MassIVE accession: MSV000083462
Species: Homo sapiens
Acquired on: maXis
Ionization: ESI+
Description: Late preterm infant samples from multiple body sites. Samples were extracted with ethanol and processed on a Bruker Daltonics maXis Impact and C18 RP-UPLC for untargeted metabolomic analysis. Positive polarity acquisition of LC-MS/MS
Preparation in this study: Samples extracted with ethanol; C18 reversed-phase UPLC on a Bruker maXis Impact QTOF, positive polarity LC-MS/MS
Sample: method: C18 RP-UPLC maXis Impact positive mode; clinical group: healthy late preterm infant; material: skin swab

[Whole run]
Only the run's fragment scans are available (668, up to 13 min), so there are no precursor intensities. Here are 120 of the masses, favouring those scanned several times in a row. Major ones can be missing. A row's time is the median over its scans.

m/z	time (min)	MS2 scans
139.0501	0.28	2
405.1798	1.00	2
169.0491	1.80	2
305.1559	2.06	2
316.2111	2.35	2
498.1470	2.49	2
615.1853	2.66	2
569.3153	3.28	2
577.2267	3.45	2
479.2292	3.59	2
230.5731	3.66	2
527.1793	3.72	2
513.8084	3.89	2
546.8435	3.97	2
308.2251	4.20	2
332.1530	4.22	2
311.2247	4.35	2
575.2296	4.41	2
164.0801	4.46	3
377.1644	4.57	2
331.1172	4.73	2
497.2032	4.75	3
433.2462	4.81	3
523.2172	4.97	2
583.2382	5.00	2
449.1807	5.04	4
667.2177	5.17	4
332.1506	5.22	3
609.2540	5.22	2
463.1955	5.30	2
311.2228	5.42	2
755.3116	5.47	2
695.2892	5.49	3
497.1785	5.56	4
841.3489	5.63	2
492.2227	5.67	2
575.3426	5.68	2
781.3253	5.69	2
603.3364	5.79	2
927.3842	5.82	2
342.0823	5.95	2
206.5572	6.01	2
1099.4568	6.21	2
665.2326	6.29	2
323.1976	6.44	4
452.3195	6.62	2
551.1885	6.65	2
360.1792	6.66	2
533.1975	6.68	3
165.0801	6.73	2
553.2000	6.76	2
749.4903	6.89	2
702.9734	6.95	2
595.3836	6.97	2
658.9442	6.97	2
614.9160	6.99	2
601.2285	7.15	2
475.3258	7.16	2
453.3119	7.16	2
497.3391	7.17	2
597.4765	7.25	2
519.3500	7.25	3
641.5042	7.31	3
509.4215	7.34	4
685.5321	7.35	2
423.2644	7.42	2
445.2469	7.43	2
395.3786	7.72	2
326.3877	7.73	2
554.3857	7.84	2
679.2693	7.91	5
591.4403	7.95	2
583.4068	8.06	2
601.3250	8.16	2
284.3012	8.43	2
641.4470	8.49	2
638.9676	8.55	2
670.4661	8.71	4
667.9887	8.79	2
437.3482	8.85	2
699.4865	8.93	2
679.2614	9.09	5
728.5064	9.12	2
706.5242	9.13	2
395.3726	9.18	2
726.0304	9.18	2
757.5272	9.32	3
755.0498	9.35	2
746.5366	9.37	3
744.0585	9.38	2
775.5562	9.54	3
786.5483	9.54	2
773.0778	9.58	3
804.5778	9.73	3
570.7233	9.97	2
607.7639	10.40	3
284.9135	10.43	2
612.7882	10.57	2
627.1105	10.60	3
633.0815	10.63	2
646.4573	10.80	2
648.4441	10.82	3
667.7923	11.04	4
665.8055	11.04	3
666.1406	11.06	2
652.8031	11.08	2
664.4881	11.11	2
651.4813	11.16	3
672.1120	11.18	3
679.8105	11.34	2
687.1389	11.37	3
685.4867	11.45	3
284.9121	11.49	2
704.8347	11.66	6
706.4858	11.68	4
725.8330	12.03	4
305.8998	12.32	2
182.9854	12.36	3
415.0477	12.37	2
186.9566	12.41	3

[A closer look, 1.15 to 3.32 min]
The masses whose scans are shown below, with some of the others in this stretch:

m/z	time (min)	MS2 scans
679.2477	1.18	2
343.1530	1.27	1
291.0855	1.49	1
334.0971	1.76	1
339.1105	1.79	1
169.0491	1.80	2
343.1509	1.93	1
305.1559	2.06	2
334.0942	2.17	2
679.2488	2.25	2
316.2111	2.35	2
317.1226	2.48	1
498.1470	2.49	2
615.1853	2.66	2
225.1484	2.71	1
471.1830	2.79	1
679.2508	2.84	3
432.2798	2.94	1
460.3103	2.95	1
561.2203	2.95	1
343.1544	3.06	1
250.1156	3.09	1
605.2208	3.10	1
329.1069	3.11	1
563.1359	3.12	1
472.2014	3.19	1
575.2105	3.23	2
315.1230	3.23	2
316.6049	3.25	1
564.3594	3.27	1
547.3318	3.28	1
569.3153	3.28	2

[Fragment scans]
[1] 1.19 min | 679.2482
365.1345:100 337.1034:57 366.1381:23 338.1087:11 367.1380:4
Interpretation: Formula candidates: C29H43O18+, score 0.30. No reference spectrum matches.

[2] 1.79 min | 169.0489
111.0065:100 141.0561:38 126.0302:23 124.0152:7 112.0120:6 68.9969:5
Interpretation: [M+H]+ of C8H8O4; best candidate, uncertain: 2,6-Dimethoxyquinone, COC1=CC(=O)C=C(OC)C1=O. Likely class: Organooxygen compounds.
Peak formulas, by exact mass: 68.9969 C3HO2+ (C5H8O2 lost) | 111.0065 C5H3O3+ (C3H6O lost) | 141.0561 C7H9O3+ (CO lost)
Structure candidates for C8H8O4 [M+H]+, most likely first: 2,6-Dimethoxyquinone, COC1=CC(=O)C=C(OC)C1=O (60%) | 2,5-Dimethoxy-1,4-benzoquinone, COC1=CC(=O)C(OC)=CC1=O (14%) | 4,5-dimethoxycyclohexa-3,5-diene-1,2-dione, COC1=CC(=O)C(=O)C=C1OC (5%) | 3,5-dimethoxycyclohexa-3,5-diene-1,2-dione, COC1=CC(=O)C(=O)C(OC)=C1 (4%) | something else (17%)

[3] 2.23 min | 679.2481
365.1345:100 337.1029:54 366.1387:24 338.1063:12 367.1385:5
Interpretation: Formula candidates: C29H43O18+, score 0.27. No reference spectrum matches.

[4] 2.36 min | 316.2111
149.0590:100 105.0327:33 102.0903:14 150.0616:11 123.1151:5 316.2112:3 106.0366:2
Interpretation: Ion C16H30NO5+, likely [M+H]+ of C16H29NO5; structure open. A better scan would help confirm this.
Peak formulas, by exact mass: 102.0903 C5H12NO+ | 105.0327 C7H5O+ | 123.1151 C9H15+ (C7H15NO5 lost) | 149.0590 C9H9O2+ | 316.2112 C16H30NO5+ precursor
Structure candidates for C16H29NO5 [M+H]+, most likely first: COC(=O)CCC(=O)OCCN1C(C)(C)CC(O)CC1(C)C (9%) | CC1(C)CC(OC(=O)CCCC(=O)O)CC(C)(C)N1CCO (in silico) (3%) | something else (88%)

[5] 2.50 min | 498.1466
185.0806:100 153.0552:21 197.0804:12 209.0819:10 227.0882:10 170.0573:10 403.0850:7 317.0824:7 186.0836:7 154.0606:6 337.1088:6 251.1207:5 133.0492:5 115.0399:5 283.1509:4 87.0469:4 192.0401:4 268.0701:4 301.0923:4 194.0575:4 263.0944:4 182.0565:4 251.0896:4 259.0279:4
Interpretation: Tentative composition C19H29N3NaO9S+. This ion alone may not settle the call.
Peak formulas, by exact mass: 115.0399 C5H7O3+ | 133.0492 C5H9O4+ | 153.0552 C8H9O3+ | 209.0819 C11H13O4+

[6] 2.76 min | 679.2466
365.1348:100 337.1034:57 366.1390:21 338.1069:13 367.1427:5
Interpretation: Formula candidates: C29H43O18+, score 0.38. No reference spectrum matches.

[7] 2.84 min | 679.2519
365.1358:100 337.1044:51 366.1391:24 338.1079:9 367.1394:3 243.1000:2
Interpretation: Formula candidates: C40H39O10+, score 0.15. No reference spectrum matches.

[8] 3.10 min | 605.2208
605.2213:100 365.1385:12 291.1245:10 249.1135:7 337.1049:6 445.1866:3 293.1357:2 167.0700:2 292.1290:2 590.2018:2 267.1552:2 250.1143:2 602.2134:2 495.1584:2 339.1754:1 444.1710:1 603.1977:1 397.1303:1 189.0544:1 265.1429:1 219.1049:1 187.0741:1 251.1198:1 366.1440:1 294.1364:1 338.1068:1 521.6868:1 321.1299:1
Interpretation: Likely Lyoniresinol 9'-glucoside, COc1cc(C2c3c(cc(OC)c(O)c3OC)CC(CO)C2COC2OC(CO)C(O)C(O)C2O)cc(OC)c1O or a close isomer (C28H38O13, [M+Na]+). Likely class: Lignan glycosides.
Peak formulas, by exact mass: 249.1135 C14H17O4+ | 267.1552 C13H24NaO4+ | 291.1245 C16H19O5+ | 337.1049 C18H18NaO5+ | 605.2213 C28H38NaO13+ precursor

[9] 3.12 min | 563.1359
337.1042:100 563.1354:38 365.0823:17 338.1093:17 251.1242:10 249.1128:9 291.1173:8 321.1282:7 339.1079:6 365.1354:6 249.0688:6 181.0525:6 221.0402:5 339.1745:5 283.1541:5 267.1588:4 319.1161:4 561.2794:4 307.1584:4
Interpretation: [M+Na]+ of C24H28O14; a weak lead is COc1cc(C(=O)OCC2OC(Oc3c(OC)cc(C(=O)O)cc3OC)C(O)C(O)C2O)cc(OC)c1O or something close to it. Likely class: Tannins.
Peak formulas, by exact mass: 251.1242 C12H20NaO4+ | 563.1354 C24H28NaO14+ precursor
Structure candidates for C24H28O14 [M+Na]+, most likely first: COc1cc(C(=O)OCC2OC(Oc3c(OC)cc(C(=O)O)cc3OC)C(O)C(O)C2O)cc(OC)c1O (24%) | COc1cc(C(=O)OCC2OC(OC(=O)c3cc(OC)c(O)c(OC)c3)C(O)C(O)C2O)cc(OC)c1O (22%) | something else (54%)

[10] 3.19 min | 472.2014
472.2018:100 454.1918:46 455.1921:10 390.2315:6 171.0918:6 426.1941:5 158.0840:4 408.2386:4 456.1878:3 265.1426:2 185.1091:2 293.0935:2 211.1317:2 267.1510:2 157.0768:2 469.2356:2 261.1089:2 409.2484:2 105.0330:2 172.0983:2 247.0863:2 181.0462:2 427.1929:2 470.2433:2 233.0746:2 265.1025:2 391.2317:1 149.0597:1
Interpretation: Precursor loses H2O to 454.1918, CH2O2 to 426.1941. Formula candidates: C22H36NO6P2+, score 0.32. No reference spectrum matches.

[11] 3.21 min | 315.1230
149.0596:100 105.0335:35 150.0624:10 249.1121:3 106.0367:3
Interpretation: [M+H]+ of C18H18O5; best candidate, uncertain: Diethylene glycol dibenzoate, O=C(OCCOCCOC(=O)c1ccccc1)c1ccccc1.
Peak formulas, by exact mass: 105.0335 C7H5O+ | 149.0596 C9H9O2+ (C9H10O3 lost)
Structure candidates for C18H18O5 [M+H]+, most likely first: Diethylene glycol dibenzoate, O=C(OCCOCCOC(=O)c1ccccc1)c1ccccc1 (56%) | something else (44%)

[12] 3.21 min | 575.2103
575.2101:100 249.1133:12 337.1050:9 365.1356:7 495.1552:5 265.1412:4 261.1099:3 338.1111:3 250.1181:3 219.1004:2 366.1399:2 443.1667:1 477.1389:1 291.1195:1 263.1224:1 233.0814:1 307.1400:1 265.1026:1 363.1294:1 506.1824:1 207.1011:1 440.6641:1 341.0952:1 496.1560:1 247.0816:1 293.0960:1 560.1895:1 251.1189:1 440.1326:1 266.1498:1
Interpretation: Likely Lyoniside, COc1cc(C2c3c(cc(OC)c(O)c3OC)CC(CO)C2COC2OCC(O)C(O)C2O)cc(OC)c1O or a close isomer (C27H36O12, [M+Na]+).
Peak formulas, by exact mass: 249.1133 C14H17O4+ | 337.1050 C18H18NaO5+ | 365.1356 C20H22NaO5+ | 443.1667 C22H28NaO8+ (C5H8O4 lost) | 495.1552 C23H27O12+ (C4H9Na lost) | 575.2101 C27H36NaO12+ precursor
Structure candidates for C27H36O12 [M+Na]+, most likely first: Lyoniside, COc1cc(C2c3c(cc(OC)c(O)c3OC)CC(CO)C2COC2OCC(O)C(O)C2O)cc(OC)c1O (42%) | something else (58%)

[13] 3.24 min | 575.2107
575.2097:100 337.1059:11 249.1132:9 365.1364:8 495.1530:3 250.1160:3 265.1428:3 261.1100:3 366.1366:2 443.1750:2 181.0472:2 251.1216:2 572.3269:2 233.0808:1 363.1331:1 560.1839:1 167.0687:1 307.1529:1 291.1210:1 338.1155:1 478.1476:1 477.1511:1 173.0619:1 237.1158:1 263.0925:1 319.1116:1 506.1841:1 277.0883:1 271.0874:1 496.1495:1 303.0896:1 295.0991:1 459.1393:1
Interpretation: Likely Lyoniside, COc1cc(C2c3c(cc(OC)c(O)c3OC)CC(CO)C2COC2OCC(O)C(O)C2O)cc(OC)c1O or a close isomer (C27H36O12, [M+Na]+).
Peak formulas, by exact mass: 173.0619 C11H9O2+ | 181.0472 C7H10NaO4+ | 337.1059 C18H18NaO5+ | 365.1364 C20H22NaO5+ | 443.1750 C24H27O8+ | 575.2097 C27H36NaO12+ precursor
Structure candidates for C27H36O12 [M+Na]+, most likely first: Lyoniside, COc1cc(C2c3c(cc(OC)c(O)c3OC)CC(CO)C2COC2OCC(O)C(O)C2O)cc(OC)c1O (42%) | something else (58%)

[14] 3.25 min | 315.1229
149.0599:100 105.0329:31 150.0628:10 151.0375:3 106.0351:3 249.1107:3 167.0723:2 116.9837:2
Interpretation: [M+H]+ of C18H18O5; best candidate, uncertain: Diethylene glycol dibenzoate, O=C(OCCOCCOC(=O)c1ccccc1)c1ccccc1.
Peak formulas, by exact mass: 105.0329 C7H5O+ | 149.0599 C9H9O2+ (C9H10O3 lost)
Structure candidates for C18H18O5 [M+H]+, most likely first: Diethylene glycol dibenzoate, O=C(OCCOCCOC(=O)c1ccccc1)c1ccccc1 (56%) | something else (44%)

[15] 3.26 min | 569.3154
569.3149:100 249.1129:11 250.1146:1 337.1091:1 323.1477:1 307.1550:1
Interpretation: Likely dodecaethylene glycol, OCCOCCOCCOCCOCCOCCOCCOCCOCCOCCOCCOCCO (C24H50O13, [M+Na]+). This ion alone may not settle the call.
Peak formulas, by exact mass: 337.1091 C11H22NaO10+ | 569.3149 C24H50NaO13+ precursor

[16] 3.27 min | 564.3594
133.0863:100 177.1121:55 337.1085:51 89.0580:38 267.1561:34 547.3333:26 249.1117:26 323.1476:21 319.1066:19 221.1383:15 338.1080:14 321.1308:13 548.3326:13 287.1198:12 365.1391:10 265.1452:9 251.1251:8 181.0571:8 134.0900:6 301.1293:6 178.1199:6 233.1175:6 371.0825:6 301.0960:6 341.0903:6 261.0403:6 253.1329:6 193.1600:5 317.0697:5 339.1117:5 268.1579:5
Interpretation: Elutes with scan 15, and the two masses fit one molecule, C24H50O13, as [M+Na]+ there and [M+NH4]+ here. Likely dodecaethylene glycol, OCCOCCOCCOCCOCCOCCOCCOCCOCCOCCOCCOCCO (C24H50O13, [M+NH4]+). Likely class: Organooxygen compounds.
Peak formulas, by exact mass: 89.0580 C4H9O2+ (*CCOCCO) | 133.0863 C6H13O3+ (*CCOCCOCCO) | 177.1121 C8H17O4+ (*CCOCCOCCOCCO) | 193.1600 C13H21O+ | 221.1383 C10H21O5+ (*CCOCCOCCOCCOCCO) | 233.1175 C14H17O3+ | 249.1117 C14H17O4+ | 265.1452 C15H21O4+ | 301.1293 C14H21O7+ | 547.3333 C24H51O13+ (NH3 lost) | 548.3326 C23H50NO13+ (CH4 lost)
Structure candidates for C24H50O13 [M+NH4]+, most likely first: dodecaethylene glycol, OCCOCCOCCOCCOCCOCCOCCOCCOCCOCCOCCOCCO (74%) | something else (26%)

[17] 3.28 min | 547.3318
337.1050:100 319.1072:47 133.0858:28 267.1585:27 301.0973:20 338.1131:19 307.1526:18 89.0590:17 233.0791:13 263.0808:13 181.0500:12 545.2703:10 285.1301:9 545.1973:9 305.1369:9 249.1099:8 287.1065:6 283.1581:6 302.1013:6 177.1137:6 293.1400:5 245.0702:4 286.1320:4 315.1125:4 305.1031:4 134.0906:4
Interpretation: Appears at about the same time as scan 15, and the two masses fit one molecule, C24H50O13, as [M+Na]+ there and [M+H]+ here. That would make the ion C24H51O13+.

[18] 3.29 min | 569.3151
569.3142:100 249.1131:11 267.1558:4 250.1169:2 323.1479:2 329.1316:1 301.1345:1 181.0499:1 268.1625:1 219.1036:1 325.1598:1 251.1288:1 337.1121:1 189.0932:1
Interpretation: [M+Na]+ of C24H50O13; best candidate, uncertain: dodecaethylene glycol, OCCOCCOCCOCCOCCOCCOCCOCCOCCOCCOCCOCCO. This ion alone may not settle the call.
Peak formulas, by exact mass: 181.0499 C9H9O4+ | 189.0932 C12H13O2+ | 219.1036 C13H15O3+ | 337.1121 C11H22NaO10+ | 569.3142 C24H50NaO13+ precursor

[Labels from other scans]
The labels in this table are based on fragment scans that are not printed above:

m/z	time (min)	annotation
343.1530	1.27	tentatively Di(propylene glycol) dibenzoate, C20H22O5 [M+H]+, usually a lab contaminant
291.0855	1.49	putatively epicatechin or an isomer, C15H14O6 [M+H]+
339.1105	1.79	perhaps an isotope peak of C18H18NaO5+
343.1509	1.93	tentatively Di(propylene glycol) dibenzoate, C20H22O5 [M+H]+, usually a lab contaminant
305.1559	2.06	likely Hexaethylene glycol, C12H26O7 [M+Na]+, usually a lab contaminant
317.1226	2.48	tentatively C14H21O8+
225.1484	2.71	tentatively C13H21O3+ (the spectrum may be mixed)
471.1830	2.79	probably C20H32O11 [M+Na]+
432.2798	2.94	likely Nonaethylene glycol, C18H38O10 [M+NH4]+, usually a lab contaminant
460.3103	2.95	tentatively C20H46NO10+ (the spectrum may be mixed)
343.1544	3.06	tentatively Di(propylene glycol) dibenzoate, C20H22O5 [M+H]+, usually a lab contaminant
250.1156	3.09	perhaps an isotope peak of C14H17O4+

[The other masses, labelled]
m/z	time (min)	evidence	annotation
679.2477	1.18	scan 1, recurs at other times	unassigned (perhaps background, or a peak's tail)
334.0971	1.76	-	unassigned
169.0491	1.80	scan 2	tentatively 2,6-Dimethoxyquinone, C8H8O4 [M+H]+
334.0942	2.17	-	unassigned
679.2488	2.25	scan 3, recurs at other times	unassigned (perhaps background, or a peak's tail)
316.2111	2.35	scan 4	probably C16H29NO5 [M+H]+
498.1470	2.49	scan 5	tentatively C19H29N3NaO9S+
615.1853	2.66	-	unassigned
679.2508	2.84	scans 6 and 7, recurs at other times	unassigned (perhaps background, or a peak's tail)
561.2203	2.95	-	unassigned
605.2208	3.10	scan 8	likely Lyoniresinol 9'-glucoside or an isomer, C28H38O13 [M+Na]+
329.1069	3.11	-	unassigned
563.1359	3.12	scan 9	tentatively COc1cc(C(=O)OCC2OC(Oc3c(OC)cc(C(=O)O)cc3OC)C(O)C(O)C2O)cc(OC)c1O or an isomer, C24H28O14 [M+Na]+
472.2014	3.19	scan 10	unassigned
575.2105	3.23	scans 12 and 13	likely Lyoniside or an isomer, C27H36O12 [M+Na]+
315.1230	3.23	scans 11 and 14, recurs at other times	tentatively Diethylene glycol dibenzoate, C18H18O5 [M+H]+, usually a lab contaminant (perhaps background, or a peak's tail)
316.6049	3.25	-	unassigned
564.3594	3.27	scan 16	likely dodecaethylene glycol, C24H50O13 [M+NH4]+, usually a lab contaminant
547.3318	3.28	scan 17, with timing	probably [M+H]+ of the molecule that gives 564.3594 (likely dodecaethylene glycol), usually a lab contaminant
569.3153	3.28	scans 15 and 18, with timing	probably [M+Na]+ of the molecule that gives 564.3594 (likely dodecaethylene glycol), usually a lab contaminant

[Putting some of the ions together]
- At 3.27 min, 3 masses probably come from one molecule, likely dodecaethylene glycol (C24H50O13), usually a lab contaminant: 564.3594 [M+NH4]+, 547.3318 [M+H]+ and 569.3153 [M+Na]+.